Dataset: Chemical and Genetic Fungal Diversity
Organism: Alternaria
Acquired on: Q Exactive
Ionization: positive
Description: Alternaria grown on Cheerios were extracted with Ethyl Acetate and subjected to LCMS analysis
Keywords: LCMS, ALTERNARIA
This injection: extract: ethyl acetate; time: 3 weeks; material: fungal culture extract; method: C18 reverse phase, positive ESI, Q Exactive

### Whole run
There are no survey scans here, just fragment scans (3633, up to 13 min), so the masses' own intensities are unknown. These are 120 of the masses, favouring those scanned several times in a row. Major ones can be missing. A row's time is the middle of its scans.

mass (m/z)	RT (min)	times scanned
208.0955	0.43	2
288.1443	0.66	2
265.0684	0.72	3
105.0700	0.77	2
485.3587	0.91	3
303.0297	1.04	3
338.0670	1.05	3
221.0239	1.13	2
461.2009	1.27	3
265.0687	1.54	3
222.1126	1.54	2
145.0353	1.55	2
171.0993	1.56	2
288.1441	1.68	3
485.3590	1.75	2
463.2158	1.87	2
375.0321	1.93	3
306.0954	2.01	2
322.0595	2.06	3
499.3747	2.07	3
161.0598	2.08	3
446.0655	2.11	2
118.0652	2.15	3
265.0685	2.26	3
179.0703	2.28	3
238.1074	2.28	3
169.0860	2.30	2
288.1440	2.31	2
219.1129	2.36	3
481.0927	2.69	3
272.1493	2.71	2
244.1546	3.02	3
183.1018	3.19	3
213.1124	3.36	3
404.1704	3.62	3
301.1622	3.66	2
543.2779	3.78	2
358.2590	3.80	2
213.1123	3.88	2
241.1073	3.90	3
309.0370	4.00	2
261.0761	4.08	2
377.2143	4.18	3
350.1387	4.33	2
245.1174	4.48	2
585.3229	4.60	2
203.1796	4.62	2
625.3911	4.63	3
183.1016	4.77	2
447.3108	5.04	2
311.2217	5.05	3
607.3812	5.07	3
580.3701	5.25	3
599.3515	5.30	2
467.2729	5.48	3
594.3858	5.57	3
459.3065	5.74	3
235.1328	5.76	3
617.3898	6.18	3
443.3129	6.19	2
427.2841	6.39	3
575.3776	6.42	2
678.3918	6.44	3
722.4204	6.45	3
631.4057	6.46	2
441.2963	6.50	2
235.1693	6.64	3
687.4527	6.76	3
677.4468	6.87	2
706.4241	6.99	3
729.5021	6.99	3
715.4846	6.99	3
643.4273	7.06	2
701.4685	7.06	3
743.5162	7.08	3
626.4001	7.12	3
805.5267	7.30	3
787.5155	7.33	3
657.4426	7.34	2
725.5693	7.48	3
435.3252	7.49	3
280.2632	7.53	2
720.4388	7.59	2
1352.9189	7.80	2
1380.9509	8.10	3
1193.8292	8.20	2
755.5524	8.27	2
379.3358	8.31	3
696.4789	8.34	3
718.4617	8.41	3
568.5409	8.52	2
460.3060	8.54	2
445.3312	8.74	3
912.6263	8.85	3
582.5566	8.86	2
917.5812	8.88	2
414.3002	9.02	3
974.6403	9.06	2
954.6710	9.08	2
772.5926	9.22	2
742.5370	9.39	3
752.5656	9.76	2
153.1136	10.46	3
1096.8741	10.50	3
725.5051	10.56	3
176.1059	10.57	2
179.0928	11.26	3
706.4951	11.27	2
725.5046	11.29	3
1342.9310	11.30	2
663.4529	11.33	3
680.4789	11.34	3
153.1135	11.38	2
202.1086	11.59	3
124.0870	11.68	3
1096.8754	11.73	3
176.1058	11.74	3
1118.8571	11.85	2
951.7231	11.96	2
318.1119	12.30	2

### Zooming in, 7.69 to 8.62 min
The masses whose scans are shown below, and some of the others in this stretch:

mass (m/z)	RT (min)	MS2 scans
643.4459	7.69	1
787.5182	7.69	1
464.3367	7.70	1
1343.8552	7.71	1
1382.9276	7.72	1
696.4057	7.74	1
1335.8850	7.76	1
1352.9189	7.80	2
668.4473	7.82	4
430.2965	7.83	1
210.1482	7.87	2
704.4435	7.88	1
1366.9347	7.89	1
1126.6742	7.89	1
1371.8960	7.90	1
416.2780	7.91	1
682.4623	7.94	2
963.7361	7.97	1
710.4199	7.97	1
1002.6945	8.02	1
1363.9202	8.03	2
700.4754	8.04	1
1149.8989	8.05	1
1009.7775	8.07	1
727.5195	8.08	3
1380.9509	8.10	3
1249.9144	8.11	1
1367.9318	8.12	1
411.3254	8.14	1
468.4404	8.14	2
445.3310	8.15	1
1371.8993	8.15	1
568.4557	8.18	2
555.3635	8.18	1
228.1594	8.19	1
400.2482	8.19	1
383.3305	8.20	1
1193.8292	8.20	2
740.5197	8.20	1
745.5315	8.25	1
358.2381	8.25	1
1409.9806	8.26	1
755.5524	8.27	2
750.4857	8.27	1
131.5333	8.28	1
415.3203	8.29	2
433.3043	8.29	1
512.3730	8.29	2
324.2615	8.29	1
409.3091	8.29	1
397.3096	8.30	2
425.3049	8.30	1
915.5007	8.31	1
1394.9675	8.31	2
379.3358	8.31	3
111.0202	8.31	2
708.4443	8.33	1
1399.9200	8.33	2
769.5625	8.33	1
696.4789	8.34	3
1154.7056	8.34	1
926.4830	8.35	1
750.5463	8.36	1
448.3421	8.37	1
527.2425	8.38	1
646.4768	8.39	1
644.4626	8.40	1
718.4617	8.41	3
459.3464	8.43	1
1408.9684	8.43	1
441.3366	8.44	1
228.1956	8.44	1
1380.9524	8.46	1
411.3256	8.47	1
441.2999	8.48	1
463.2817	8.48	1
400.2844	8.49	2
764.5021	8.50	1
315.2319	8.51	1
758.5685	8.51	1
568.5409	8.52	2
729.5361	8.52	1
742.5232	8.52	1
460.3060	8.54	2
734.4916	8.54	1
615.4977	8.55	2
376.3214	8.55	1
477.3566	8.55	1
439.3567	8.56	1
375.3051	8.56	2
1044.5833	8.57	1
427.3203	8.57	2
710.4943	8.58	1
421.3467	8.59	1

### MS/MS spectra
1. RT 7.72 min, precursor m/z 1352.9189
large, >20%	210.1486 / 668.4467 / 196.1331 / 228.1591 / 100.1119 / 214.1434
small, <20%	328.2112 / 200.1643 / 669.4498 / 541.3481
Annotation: [2M+NH4]+ of C35H61N3O9; a weak lead is CCC(C)C1C(=O)OC(C(C)C)C(=O)N(C)C(CC(C)C)C(=O)OC(C(C)C)C(=O)N(C)C(C(C)C)C(=O)OC(C(C)C)C(=O)N1C or something close to it. Likely class: Peptidomimetics. Another ion of the same compound would help confirm this.
Peaks:
100.1119 = C6H14N+
196.1331 = C11H18NO2+
200.1643 = C11H22NO2+
210.1486 = C12H20NO2+
214.1434 = C11H20NO3+
228.1591 = C12H22NO3+
328.2112 = C17H30NO5+

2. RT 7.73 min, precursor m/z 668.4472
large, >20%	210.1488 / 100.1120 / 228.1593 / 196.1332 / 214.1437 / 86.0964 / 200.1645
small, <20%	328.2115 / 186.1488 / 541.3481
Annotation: The ion is C35H62N3O9+.
Peaks:
86.0964 = C5H12N+
100.1120 = C6H14N+
186.1488 = C10H20NO2+
196.1332 = C11H18NO2+
200.1645 = C11H22NO2+
210.1488 = C12H20NO2+
214.1437 = C11H20NO3+
228.1593 = C12H22NO3+
328.2115 = C17H30NO5+
541.3481 = C28H49N2O8+

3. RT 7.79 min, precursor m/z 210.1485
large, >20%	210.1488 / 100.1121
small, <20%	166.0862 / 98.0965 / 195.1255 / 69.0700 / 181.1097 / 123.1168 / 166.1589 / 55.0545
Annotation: Best ion formula, uncertain: C12H20NO2+. Possibly formed in the source.
Peaks:
69.0700 = C5H9+
98.0965 = C6H12N+
100.1121 = C6H14N+
166.0862 = C9H12NO2+ (loss of C3H8)
210.1488 = C12H20NO2+ precursor

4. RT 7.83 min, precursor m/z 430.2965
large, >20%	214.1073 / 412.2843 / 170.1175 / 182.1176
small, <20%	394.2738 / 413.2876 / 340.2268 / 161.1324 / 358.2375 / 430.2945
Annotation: Level 2: C26H39NO4 | [M+H]+ | CCC(C)c1c(O)c(C(=O)C2C3C(C)CC(C)CC3C=CC2C2(C)OC2C)c(O)n1C.
Peaks:
161.1324 = C12H17+
170.1175 = C9H16NO2+ (piece *c1c(O)c(C(C)CC)n(C)c1O)
182.1176 = C10H16NO2+
214.1073 = C10H16NO4+
340.2268 = C22H30NO2+ (loss of C4H10O2)
358.2375 = C22H32NO3+ (piece *C1C=CC2CC(C)CC(C)C2C1C(=O)c1c(O)c(C(C)CC)n(C)c1O)
394.2738 = C26H36NO2+ (loss of 2 H2O)
412.2843 = C26H38NO3+ (loss of H2O)
430.2945 = C26H40NO4+ precursor

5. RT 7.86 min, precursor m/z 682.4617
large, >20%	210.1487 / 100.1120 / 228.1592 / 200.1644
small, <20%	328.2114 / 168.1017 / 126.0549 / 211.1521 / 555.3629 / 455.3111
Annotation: Enniatin A, C36H63N3O9, [M+H]+, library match (level 2). SMILES CCC(C)C1C(=O)OC(C(C)C)C(=O)N(C)C(C(C)CC)C(=O)OC(C(C)C)C(=O)N(C)C(C(C)CC)C(=O)OC(C(C)C)C(=O)N1C Regioisomers cannot be ruled out by MS2.
Peaks:
100.1120 = C6H14N+
200.1644 = C11H22NO2+
210.1487 = C12H20NO2+
228.1592 = C12H22NO3+
328.2114 = C17H30NO5+

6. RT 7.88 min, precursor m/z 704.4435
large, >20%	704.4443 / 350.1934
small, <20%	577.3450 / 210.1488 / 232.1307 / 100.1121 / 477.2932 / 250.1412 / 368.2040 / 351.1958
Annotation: Enniatin A, C36H63N3O9, [M+Na]+, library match (level 2). SMILES CCC(C)C1C(=O)OC(C(C)C)C(=O)N(C)C(C(C)CC)C(=O)OC(C(C)C)C(=O)N(C)C(C(C)CC)C(=O)OC(C(C)C)C(=O)N1C No standard was run, so an isomer is possible.
Peaks:
100.1121 = C6H14N+
210.1488 = C12H20NO2+
232.1307 = C12H19NNaO2+
250.1412 = C12H21NNaO3+
477.2932 = C24H42N2NaO6+
577.3450 = C29H50N2NaO8+
704.4443 = C36H63N3NaO9+ precursor

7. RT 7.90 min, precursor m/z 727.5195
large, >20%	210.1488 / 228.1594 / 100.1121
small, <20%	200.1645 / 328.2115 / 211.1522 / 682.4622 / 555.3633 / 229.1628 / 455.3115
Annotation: Best ion formula, uncertain: C38H71N4O9+.
Peaks:
100.1121 = C6H14N+
200.1645 = C11H22NO2+
210.1488 = C12H20NO2+
228.1594 = C12H22NO3+
328.2115 = C17H30NO5+
555.3633 = C29H51N2O8+
682.4622 = C36H64N3O9+ (loss of C2H7N)

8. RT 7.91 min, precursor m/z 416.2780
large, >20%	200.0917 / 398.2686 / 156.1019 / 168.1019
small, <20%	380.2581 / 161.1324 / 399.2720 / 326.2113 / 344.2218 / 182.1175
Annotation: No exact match. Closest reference: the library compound, CCC(C)c1c(O)c(C(=O)C2C3C(C)CC(C)CC3C=CC2C2(C)OC2C)c(O)n1C ([M+H]+ 430.2952), shifted by -14.0157 (-CH2). (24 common, 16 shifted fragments) So [M+H]+ of C25H37NO4. Reads as one CH2 fewer (demethylated form or lower homolog).
Peaks:
156.1019 = C8H14NO2+
161.1324 = C12H17+
168.1019 = C9H14NO2+
182.1175 = C10H16NO2+
200.0917 = C9H14NO4+
326.2113 = C21H28NO2+ (loss of C4H10O2)
344.2218 = C21H30NO3+ (loss of C4H8O)
380.2581 = C25H34NO2+ (loss of 2 H2O)
398.2686 = C25H36NO3+ (loss of H2O)

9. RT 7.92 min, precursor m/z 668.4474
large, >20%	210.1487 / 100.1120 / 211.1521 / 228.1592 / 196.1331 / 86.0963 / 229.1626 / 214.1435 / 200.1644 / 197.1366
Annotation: The ion is C35H62N3O9+. Likely class: Peptidomimetics.
Peaks:
86.0963 = C5H12N+
100.1120 = C6H14N+
196.1331 = C11H18NO2+
200.1644 = C11H22NO2+
210.1487 = C12H20NO2+
214.1435 = C11H20NO3+
228.1592 = C12H22NO3+

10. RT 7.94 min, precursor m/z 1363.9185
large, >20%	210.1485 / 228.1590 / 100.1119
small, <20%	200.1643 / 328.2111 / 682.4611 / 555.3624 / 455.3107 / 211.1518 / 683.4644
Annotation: [2M+H]+ of C36H63N3O9; a weak lead is Enniatin A, CCC(C)C1C(=O)OC(C(C)C)C(=O)N(C)C(C(C)CC)C(=O)OC(C(C)C)C(=O)N(C)C(C(C)CC)C(=O)OC(C(C)C)C(=O)N1C or something close to it. Another ion of the same compound would help confirm this.
Peaks:
100.1119 = C6H14N+
200.1643 = C11H22NO2+
210.1485 = C12H20NO2+
228.1590 = C12H22NO3+
328.2111 = C17H30NO5+
455.3107 = C24H43N2O6+

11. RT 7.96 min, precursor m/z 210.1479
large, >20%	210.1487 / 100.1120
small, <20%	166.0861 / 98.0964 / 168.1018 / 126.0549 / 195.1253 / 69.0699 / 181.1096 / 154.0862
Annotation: Best ion formula, uncertain: C12H20NO2+. Possibly formed in the source.
Peaks:
69.0699 = C5H9+
98.0964 = C6H12N+
100.1120 = C6H14N+
126.0549 = C6H8NO2+ (loss of C6H12)
166.0861 = C9H12NO2+ (loss of C3H8)
168.1018 = C9H14NO2+ (loss of C3H6)
210.1487 = C12H20NO2+ precursor

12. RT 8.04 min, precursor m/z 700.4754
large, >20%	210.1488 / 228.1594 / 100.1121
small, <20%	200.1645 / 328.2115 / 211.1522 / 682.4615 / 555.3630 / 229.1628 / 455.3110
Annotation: Ion C36H66N3O10+, likely [M+H]+ of C36H65N3O10; structure open. Likely class: Peptidomimetics.
Peaks:
100.1121 = C6H14N+
200.1645 = C11H22NO2+
210.1488 = C12H20NO2+
228.1594 = C12H22NO3+
328.2115 = C17H30NO5+
455.3110 = C24H43N2O6+
555.3630 = C29H51N2O8+
682.4615 = C36H64N3O9+ (loss of H2O)

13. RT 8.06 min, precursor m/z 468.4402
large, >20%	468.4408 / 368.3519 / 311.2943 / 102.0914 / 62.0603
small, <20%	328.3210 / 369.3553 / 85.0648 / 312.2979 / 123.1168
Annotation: [M+H]+ of C29H57NO3; probably CCCCCCCCCCCCCCCCCC(=O)OCCN1C(C)(C)CC(O)CC1(C)C or a near isomer. Likely class: Fatty Acyls.
Peaks:
62.0603 = C2H8NO+
85.0648 = C5H9O+
102.0914 = C5H12NO+
123.1168 = C9H15+
311.2943 = C20H39O2+
328.3210 = C20H42NO2+
368.3519 = C23H46NO2+
468.4408 = C29H58NO3+ precursor

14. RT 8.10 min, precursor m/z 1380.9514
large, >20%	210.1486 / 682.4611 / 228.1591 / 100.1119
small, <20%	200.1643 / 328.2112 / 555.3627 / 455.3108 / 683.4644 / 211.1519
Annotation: Elutes with scan 10, and together they fit one molecule, C36H63N3O9, as [2M+H]+ there and [2M+NH4]+ here. [2M+NH4]+ of C36H63N3O9; probably Enniatin A, CCC(C)C1C(=O)OC(C(C)C)C(=O)N(C)C(C(C)CC)C(=O)OC(C(C)C)C(=O)N(C)C(C(C)CC)C(=O)OC(C(C)C)C(=O)N1C or a near isomer. Another ion of the same compound would help confirm this.
Peaks:
100.1119 = C6H14N+
200.1643 = C11H22NO2+
210.1486 = C12H20NO2+
228.1591 = C12H22NO3+
328.2112 = C17H30NO5+
455.3108 = C24H43N2O6+

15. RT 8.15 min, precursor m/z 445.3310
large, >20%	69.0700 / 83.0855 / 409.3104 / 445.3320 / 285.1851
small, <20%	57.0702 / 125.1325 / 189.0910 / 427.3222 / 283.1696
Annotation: The ion is C28H45O4+.
Peaks:
57.0702 = C4H9+
69.0700 = C5H9+
83.0855 = C6H11+
125.1325 = C9H17+
189.0910 = C12H13O2+
285.1851 = C19H25O2+
409.3104 = C28H41O2+ (loss of 2 H2O)
427.3222 = C28H43O3+ (loss of H2O)
445.3320 = C28H45O4+ precursor

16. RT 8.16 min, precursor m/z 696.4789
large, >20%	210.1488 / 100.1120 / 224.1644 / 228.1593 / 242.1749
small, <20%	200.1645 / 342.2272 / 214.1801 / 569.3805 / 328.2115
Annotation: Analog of Enniatin A1 (CCC(C)C1C(=O)OC(C(C)C)C(=O)N(C)C(C(C)CC)C(=O)OC(C(C)C)C(=O)N(C)C(C(C)C)C(=O)OC(C(C)C)C(=O)N1C); mass difference +28.0313, +C2H4. (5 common, 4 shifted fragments) So [M+H]+ of C37H65N3O9. The link is tentative.
Peaks:
100.1120 = C6H14N+
200.1645 = C11H22NO2+
210.1488 = C12H20NO2+
214.1801 = C12H24NO2+
224.1644 = C13H22NO2+
228.1593 = C12H22NO3+
242.1749 = C13H24NO3+
328.2115 = C17H30NO5+
342.2272 = C18H32NO5+

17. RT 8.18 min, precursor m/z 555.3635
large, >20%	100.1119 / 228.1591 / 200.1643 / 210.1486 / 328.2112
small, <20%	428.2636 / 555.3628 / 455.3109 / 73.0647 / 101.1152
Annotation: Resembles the [M+H]+ spectrum of Enniatin A1 (CCC(C)C1C(=O)OC(C(C)C)C(=O)N(C)C(C(C)CC)C(=O)OC(C(C)C)C(=O)N(C)C(C(C)C)C(=O)OC(C(C)C)C(=O)N1C, m/z 668.4481); the precursor differs by -C6H11NO. 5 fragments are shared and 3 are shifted. Formula C29H50N2O8, [M+H]+. The scaffold is a hypothesis.
Peaks:
73.0647 = C4H9O+
100.1119 = C6H14N+
200.1643 = C11H22NO2+
210.1486 = C12H20NO2+
228.1591 = C12H22NO3+
328.2112 = C17H30NO5+
555.3628 = C29H51N2O8+ precursor

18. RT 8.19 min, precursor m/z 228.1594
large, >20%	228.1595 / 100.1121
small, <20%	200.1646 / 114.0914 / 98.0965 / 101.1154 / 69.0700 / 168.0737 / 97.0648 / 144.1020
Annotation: The ion is C12H22NO3+. Likely class: Peptidomimetics. Possibly formed in the source.
Peaks:
98.0965 = C6H12N+
100.1121 = C6H14N+
114.0914 = C6H12NO+
200.1646 = C11H22NO2+ (loss of CO)
228.1595 = C12H22NO3+ precursor

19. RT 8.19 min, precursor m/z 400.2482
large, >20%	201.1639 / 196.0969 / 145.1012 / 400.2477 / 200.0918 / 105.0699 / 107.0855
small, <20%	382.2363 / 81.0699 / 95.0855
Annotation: Ion C24H34NO4+, likely [M+H]+ of C24H33NO4; structure open.
Ranked candidates for C24H33NO4 [M+H]+:
CC=CC=CC1C=CC2CC(C)CCC2C1(C)C(=O)C1C(=O)NC(C(C)O)C1=O: 0.17
CC=CC=CC1C=CC2CC(C)CCC2C1(C)C(=O)C1=C(O)C(CO)N(C)C1=O (in silico): 0.07
not listed: 0.76
Peaks:
81.0699 = C6H9+
95.0855 = C7H11+
105.0699 = C8H9+
107.0855 = C8H11+
145.1012 = C11H13+
196.0969 = C10H14NO3+
200.0918 = C9H14NO4+
201.1639 = C15H21+
382.2363 = C24H32NO3+ (loss of H2O)
400.2477 = C24H34NO4+ precursor

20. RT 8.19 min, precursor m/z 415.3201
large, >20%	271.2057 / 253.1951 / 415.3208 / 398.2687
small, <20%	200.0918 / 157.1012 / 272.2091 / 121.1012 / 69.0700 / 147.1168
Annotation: C27H42O3, [M+H]+: diosgenin or an isomer (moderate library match). CC1CCC2(OC1)OC1CC3C4CC=C5CC(O)CCC5(C)C4CCC3(C)C1C2C.
Peaks:
121.1012 = C9H13+
147.1168 = C11H15+
157.1012 = C12H13+
253.1951 = C19H25+
271.2057 = C19H27O+
415.3208 = C27H43O3+ precursor

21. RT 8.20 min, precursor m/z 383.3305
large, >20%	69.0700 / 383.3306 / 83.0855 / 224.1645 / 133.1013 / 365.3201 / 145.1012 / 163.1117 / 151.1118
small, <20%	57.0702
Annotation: The ion is C27H43O+.
Peaks:
57.0702 = C4H9+
69.0700 = C5H9+
83.0855 = C6H11+
133.1013 = C10H13+
145.1012 = C11H13+
151.1118 = C10H15O+
163.1117 = C11H15O+
365.3201 = C27H41+ (loss of H2O)
383.3306 = C27H43O+ precursor

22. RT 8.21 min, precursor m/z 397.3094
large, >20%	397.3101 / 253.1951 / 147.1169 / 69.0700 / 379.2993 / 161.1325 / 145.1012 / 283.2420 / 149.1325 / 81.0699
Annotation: Elutes with scan 20, and the two masses fit one molecule, C27H42O3, as [M+H]+ there and [M+H-H2O]+ here. So this ion is probably C27H41O2+.
Peaks:
69.0700 = C5H9+
81.0699 = C6H9+
145.1012 = C11H13+
147.1169 = C11H15+
149.1325 = C11H17+
161.1325 = C12H17+
253.1951 = C19H25+
283.2420 = C21H31+
379.2993 = C27H39O+ (loss of H2O)
397.3101 = C27H41O2+ precursor

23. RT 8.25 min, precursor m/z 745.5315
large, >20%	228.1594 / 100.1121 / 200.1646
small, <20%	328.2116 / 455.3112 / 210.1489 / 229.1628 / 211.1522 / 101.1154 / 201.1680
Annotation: Ion C38H73N4O10+, likely [M+NH4]+ of C38H69N3O10; structure open.
Peaks:
100.1121 = C6H14N+
200.1646 = C11H22NO2+
210.1489 = C12H20NO2+
228.1594 = C12H22NO3+
328.2116 = C17H30NO5+
455.3112 = C24H43N2O6+

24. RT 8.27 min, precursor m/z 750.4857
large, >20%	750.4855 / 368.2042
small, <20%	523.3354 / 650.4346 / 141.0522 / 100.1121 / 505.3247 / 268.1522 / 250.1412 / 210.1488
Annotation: Comes out with scan 23, and together they fit one molecule, C38H69N3O10, as [M+NH4]+ there and [M+Na]+ here. That would make the ion C38H69N3NaO10+.
Peaks:
100.1121 = C6H14N+
141.0522 = C5H10NaO3+
210.1488 = C12H20NO2+
250.1412 = C12H21NNaO3+
268.1522 = C12H23NNaO4+
505.3247 = C26H46N2NaO6+
523.3354 = C26H48N2NaO7+
750.4855 = C38H69N3NaO10+ precursor

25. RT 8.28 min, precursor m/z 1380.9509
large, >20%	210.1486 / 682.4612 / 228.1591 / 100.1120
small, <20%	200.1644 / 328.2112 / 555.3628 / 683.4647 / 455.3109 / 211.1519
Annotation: This mass peaks at the same time as that of scan 10, and together they fit one molecule, C36H63N3O9, as [2M+H]+ there and [2M+NH4]+ here. [2M+NH4]+ of C36H63N3O9; a weak lead is Enniatin A, CCC(C)C1C(=O)OC(C(C)C)C(=O)N(C)C(C(C)CC)C(=O)OC(C(C)C)C(=O)N(C)C(C(C)CC)C(=O)OC(C(C)C)C(=O)N1C or something close to it. Another ion of the same compound would help confirm this.
Peaks:
100.1120 = C6H14N+
200.1644 = C11H22NO2+
210.1486 = C12H20NO2+
228.1591 = C12H22NO3+
328.2112 = C17H30NO5+
455.3109 = C24H43N2O6+

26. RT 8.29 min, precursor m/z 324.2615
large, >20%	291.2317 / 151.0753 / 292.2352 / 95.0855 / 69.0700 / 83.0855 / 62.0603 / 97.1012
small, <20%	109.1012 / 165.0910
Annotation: By mass alone: 109.1012 C8H13+, 97.1012 C7H13+, 95.0855 C7H11+, 83.0855 C6H11+, 69.0700 C5H9+, 62.0603 C2H8NO+.

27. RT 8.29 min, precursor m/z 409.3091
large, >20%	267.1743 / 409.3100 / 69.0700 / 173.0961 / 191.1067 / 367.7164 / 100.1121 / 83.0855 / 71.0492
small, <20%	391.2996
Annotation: The ion is C28H41O2+.
Peaks:
69.0700 = C5H9+
71.0492 = C4H7O+
83.0855 = C6H11+
173.0961 = C12H13O+
191.1067 = C12H15O2+
267.1743 = C19H23O+
391.2996 = C28H39O+ (loss of H2O)
409.3100 = C28H41O2+ precursor

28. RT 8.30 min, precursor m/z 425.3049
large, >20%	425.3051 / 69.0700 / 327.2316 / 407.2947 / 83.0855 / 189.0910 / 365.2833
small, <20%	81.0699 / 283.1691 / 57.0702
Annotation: The ion is C28H41O3+.
Peaks:
57.0702 = C4H9+
69.0700 = C5H9+
81.0699 = C6H9+
83.0855 = C6H11+
189.0910 = C12H13O2+
283.1691 = C19H23O2+
327.2316 = C22H31O2+ (loss of C6H10O)
365.2833 = C26H37O+ (loss of C2H4O2)
407.2947 = C28H39O2+ (loss of H2O)
425.3051 = C28H41O3+ precursor

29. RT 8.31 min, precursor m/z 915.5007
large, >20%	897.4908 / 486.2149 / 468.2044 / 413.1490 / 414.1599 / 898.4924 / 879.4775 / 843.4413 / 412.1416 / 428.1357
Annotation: Precursor loses H2O to 897.4908, 2 H2O to 879.4775.

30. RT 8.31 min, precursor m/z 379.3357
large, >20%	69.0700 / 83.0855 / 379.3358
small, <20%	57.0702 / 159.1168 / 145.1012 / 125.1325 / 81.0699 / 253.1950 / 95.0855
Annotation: The ion is C28H43+.
Ranked candidates:
Ergosterol, CC(C)C(C)C=CC(C)C1CCC2C3=CC=C4CC(O)CCC4(C)C3CCC21C as [M+H-H2O]+: 0.26
CC(C)C(C)C=CC(C)C1CCC2C3C(O)C=C4CC(O)CCC4(C)C3CCC12C as [M+H-2H2O]+: 0.08
CC1=C(C=CC2=CCCC3(C)C2CCC3C(C)C=CC(C)C(C)C)CC(O)CC1 as [M+H-H2O]+: 0.04
ergosta-7,22-diene-3beta,6beta-diol, CC(C)C(C)C=CC(C)C1CCC2C3=CC(O)C4CC(O)CCC4(C)C3CCC21C as [M+H-2H2O]+: 0.03
not listed: 0.59
Peaks:
57.0702 = C4H9+
69.0700 = C5H9+
81.0699 = C6H9+
83.0855 = C6H11+
95.0855 = C7H11+
125.1325 = C9H17+
145.1012 = C11H13+
159.1168 = C12H15+
253.1950 = C19H25+
379.3358 = C28H43+ precursor

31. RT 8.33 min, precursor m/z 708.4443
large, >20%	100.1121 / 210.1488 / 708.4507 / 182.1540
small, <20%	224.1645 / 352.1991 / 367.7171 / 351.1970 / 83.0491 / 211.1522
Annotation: By mass alone: 100.1121 C6H14N+, 83.0491 C5H7O+.

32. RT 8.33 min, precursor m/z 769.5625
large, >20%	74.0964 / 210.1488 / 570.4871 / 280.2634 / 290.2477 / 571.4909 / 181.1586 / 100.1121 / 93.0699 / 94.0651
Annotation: By mass alone: 100.1121 C6H14N+, 94.0651 C6H8N+, 93.0699 C7H9+, 74.0964 C4H12N+.

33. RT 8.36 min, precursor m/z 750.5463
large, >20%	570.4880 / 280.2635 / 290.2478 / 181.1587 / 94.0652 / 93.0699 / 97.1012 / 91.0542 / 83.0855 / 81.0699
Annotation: Formula candidates: C50H72NO4+, score 0.32. By mass alone: 97.1012 C7H13+, 94.0652 C6H8N+, 93.0699 C7H9+, 91.0542 C7H7+, 83.0855 C6H11+, 81.0699 C6H9+. Possible markers: 91.0542 (benzyl or tropylium).

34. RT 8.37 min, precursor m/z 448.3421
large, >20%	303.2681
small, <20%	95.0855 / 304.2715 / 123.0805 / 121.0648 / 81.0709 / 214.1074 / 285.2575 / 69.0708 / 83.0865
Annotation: The ion is C27H46NO4+.
Peaks:
69.0708 = C5H9+
81.0709 = C6H9+
83.0865 = C6H11+
95.0855 = C7H11+
121.0648 = C8H9O+
123.0805 = C8H11O+
214.1074 = C10H16NO4+
285.2575 = C21H33+
303.2681 = C21H35O+

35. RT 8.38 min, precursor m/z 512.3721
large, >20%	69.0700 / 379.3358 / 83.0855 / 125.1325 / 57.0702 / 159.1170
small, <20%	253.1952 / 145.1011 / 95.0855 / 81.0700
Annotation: Best ion formula, uncertain: C32H50NO4+.
Peaks:
57.0702 = C4H9+
69.0700 = C5H9+
81.0700 = C6H9+
83.0855 = C6H11+
95.0855 = C7H11+
125.1325 = C9H17+
145.1011 = C11H13+
159.1170 = C12H15+
253.1952 = C19H25+
379.3358 = C28H43+

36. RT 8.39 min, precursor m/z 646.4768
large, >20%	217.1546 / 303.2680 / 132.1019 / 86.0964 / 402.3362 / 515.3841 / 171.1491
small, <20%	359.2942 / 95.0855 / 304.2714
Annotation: Formula candidates: C37H64N3O6+, score 0.20. By mass alone: 171.1491 C9H19N2O+, 132.1019 C6H14NO2+, 95.0855 C7H11+, 86.0964 C5H12N+. Possible markers: 86.0964 (leucine or isoleucine immonium).

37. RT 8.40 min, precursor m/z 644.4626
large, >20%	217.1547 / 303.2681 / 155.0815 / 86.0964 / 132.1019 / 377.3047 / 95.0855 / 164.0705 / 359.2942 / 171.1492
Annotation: Ion C37H62N3O6+, likely [M+H]+ of C37H61N3O6; structure open.
Peaks:
86.0964 = C5H12N+
95.0855 = C7H11+
132.1019 = C6H14NO2+
155.0815 = C7H11N2O2+
164.0705 = C9H10NO2+
171.1492 = C9H19N2O+
217.1547 = C10H21N2O3+
303.2681 = C21H35O+
359.2942 = C24H39O2+
377.3047 = C24H41O3+

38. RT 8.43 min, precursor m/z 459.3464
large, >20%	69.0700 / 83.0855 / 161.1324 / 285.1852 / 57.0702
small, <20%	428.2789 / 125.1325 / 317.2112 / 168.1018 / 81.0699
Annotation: The ion is C29H47O4+.
Peaks:
57.0702 = C4H9+
69.0700 = C5H9+
81.0699 = C6H9+
83.0855 = C6H11+
125.1325 = C9H17+
161.1324 = C12H17+
285.1852 = C19H25O2+
317.2112 = C20H29O3+

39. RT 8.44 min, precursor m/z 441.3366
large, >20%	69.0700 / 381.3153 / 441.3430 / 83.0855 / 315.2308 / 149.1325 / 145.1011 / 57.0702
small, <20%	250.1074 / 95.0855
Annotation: The ion is C29H45O3+.
Peaks:
57.0702 = C4H9+
69.0700 = C5H9+
83.0855 = C6H11+
95.0855 = C7H11+
145.1011 = C11H13+
149.1325 = C11H17+
315.2308 = C21H31O2+
381.3153 = C27H41O+ (loss of C2H4O2)

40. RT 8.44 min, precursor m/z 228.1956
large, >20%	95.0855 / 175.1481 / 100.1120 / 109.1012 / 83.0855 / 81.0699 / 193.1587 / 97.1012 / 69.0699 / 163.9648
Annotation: The ion is C13H26NO2+.
Peaks:
69.0699 = C5H9+
81.0699 = C6H9+
83.0855 = C6H11+
95.0855 = C7H11+
97.1012 = C7H13+
100.1120 = C6H14N+
109.1012 = C8H13+
175.1481 = C13H19+ (loss of 2 H2O + NH3)
193.1587 = C13H21O+ (loss of H2O + NH3)

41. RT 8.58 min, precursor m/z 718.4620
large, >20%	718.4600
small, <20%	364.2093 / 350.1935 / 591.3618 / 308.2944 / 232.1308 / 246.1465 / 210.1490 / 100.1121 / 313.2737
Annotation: This mass peaks at the same time as that of scan 16, and together they fit one molecule, C37H65N3O9, as [M+H]+ there and [M+Na]+ here. That would make the ion C37H65N3NaO9+.
Peaks:
100.1121 = C6H14N+
210.1490 = C12H20NO2+
232.1308 = C12H19NNaO2+
246.1465 = C13H21NNaO2+
718.4600 = C37H65N3NaO9+ precursor

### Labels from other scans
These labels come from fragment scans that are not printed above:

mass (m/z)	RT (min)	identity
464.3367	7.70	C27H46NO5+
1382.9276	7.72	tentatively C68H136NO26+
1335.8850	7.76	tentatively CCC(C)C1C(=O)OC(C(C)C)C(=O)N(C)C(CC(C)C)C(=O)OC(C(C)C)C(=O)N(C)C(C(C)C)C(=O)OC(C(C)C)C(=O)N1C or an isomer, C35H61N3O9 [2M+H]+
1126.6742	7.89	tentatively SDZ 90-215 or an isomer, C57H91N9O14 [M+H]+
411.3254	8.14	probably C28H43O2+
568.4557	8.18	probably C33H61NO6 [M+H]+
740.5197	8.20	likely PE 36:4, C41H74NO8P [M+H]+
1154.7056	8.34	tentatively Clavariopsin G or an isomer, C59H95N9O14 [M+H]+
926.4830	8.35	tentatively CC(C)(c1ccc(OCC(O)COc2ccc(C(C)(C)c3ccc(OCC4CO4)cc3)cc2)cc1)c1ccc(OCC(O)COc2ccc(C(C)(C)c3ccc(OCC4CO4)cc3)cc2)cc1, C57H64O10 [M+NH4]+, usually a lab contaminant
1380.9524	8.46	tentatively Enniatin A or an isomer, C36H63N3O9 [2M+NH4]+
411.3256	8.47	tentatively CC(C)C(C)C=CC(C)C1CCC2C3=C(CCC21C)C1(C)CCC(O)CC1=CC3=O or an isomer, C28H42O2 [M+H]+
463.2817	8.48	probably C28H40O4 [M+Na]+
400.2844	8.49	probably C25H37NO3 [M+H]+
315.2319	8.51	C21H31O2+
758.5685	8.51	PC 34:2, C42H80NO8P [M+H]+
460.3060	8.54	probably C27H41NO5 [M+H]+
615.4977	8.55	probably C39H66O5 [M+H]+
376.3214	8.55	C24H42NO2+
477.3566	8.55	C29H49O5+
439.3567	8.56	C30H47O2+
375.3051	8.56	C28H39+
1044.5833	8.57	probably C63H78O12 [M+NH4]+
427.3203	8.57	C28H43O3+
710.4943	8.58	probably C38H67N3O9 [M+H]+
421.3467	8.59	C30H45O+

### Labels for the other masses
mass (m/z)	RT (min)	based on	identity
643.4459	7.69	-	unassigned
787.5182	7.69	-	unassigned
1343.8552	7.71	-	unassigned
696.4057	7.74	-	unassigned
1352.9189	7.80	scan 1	tentatively CCC(C)C1C(=O)OC(C(C)C)C(=O)N(C)C(CC(C)C)C(=O)OC(C(C)C)C(=O)N(C)C(C(C)C)C(=O)OC(C(C)C)C(=O)N1C or an isomer, C35H61N3O9 [2M+NH4]+
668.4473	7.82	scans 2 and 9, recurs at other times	C35H62N3O9+ (perhaps background, or a peak's tail)
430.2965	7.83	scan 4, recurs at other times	putatively CCC(C)c1c(O)c(C(=O)C2C3C(C)CC(C)CC3C=CC2C2(C)OC2C)c(O)n1C, C26H39NO4 [M+H]+ (perhaps background, or a peak's tail)
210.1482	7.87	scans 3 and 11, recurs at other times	tentatively C12H20NO2+ (perhaps background, or a peak's tail)
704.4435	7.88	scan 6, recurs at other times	putatively Enniatin A or an isomer, C36H63N3O9 [M+Na]+ (perhaps background, or a peak's tail)
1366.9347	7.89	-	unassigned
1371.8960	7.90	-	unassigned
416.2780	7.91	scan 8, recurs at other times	probably C25H37NO4 [M+H]+ (perhaps background, or a peak's tail)
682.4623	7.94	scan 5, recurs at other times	putatively Enniatin A or an isomer, C36H63N3O9 [M+H]+ (perhaps background, or a peak's tail)
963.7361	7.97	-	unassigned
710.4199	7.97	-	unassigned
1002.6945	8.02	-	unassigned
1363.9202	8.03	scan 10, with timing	probably [2M+H]+ of the molecule that gives 1380.9509 (likely Enniatin A or an isomer)
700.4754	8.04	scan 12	probably C36H65N3O10 [M+H]+
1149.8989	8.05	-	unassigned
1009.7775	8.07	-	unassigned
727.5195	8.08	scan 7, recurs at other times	tentatively C38H71N4O9+ (perhaps background, or a peak's tail)
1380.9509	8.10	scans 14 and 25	likely Enniatin A or an isomer, C36H63N3O9 [2M+NH4]+
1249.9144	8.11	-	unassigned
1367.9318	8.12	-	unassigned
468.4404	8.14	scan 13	likely CCCCCCCCCCCCCCCCCC(=O)OCCN1C(C)(C)CC(O)CC1(C)C or an isomer, C29H57NO3 [M+H]+, usually a lab contaminant
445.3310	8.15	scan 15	C28H45O4+
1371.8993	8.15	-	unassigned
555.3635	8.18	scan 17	probably C29H50N2O8 [M+H]+
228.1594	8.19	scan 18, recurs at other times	C12H22NO3+ (perhaps background, or a peak's tail)
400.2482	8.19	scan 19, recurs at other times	probably C24H33NO4 [M+H]+ (perhaps background, or a peak's tail)
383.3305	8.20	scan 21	C27H43O+
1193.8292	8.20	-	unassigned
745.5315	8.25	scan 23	probably C38H69N3O10 [M+NH4]+
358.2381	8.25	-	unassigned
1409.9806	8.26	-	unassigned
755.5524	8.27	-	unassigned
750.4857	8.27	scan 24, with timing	probably [M+Na]+ of the molecule that gives 745.5315 (C38H69N3O10)
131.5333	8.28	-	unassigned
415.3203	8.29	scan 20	tentatively diosgenin or an isomer, C27H42O3 [M+H]+
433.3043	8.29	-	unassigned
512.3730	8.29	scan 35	tentatively C32H50NO4+
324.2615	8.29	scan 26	unassigned
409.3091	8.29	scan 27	C28H41O2+
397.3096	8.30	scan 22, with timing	probably [M+H-H2O]+ of the molecule that gives 415.3203 (tentatively diosgenin or an isomer)
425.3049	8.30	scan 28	C28H41O3+
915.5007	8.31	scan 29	unassigned
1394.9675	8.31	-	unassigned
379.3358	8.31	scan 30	C28H43+
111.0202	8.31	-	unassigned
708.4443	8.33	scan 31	unassigned
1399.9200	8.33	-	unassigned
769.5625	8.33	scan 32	unassigned
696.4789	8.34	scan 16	probably C37H65N3O9 [M+H]+
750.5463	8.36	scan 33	unassigned
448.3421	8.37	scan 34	C27H46NO4+
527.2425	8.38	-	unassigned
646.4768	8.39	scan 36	unassigned
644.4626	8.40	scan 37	probably C37H61N3O6 [M+H]+
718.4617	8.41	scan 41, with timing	probably [M+Na]+ of the molecule that gives 696.4789 (C37H65N3O9)
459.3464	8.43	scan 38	C29H47O4+
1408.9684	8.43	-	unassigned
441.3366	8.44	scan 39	C29H45O3+
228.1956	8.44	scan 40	C13H26NO2+
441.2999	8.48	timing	probably [M+H]+ of the molecule that gives 463.2817 (C28H40O4)
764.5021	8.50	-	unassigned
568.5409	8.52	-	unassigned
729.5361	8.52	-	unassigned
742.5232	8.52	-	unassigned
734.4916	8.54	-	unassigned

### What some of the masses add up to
- At 8.10 min, 2 masses probably come from one molecule, likely Enniatin A or an isomer (C36H63N3O9): 1380.9509 [2M+NH4]+ and 1363.9202 [2M+H]+.
- At 8.25 min, 2 masses probably come from one molecule, C38H69N3O10: 745.5315 [M+NH4]+ and 750.4857 [M+Na]+.
- At 8.29 min, 2 masses probably come from one molecule, tentatively diosgenin or an isomer (C27H42O3): 415.3203 [M+H]+ and 397.3096 [M+H-H2O]+.
- At 8.34 min, 2 masses probably come from one molecule, C37H65N3O9: 696.4789 [M+H]+ and 718.4617 [M+Na]+.
- At 8.48 min, 2 masses probably come from one molecule, C28H40O4: 463.2817 [M+Na]+ and 441.2999 [M+H]+.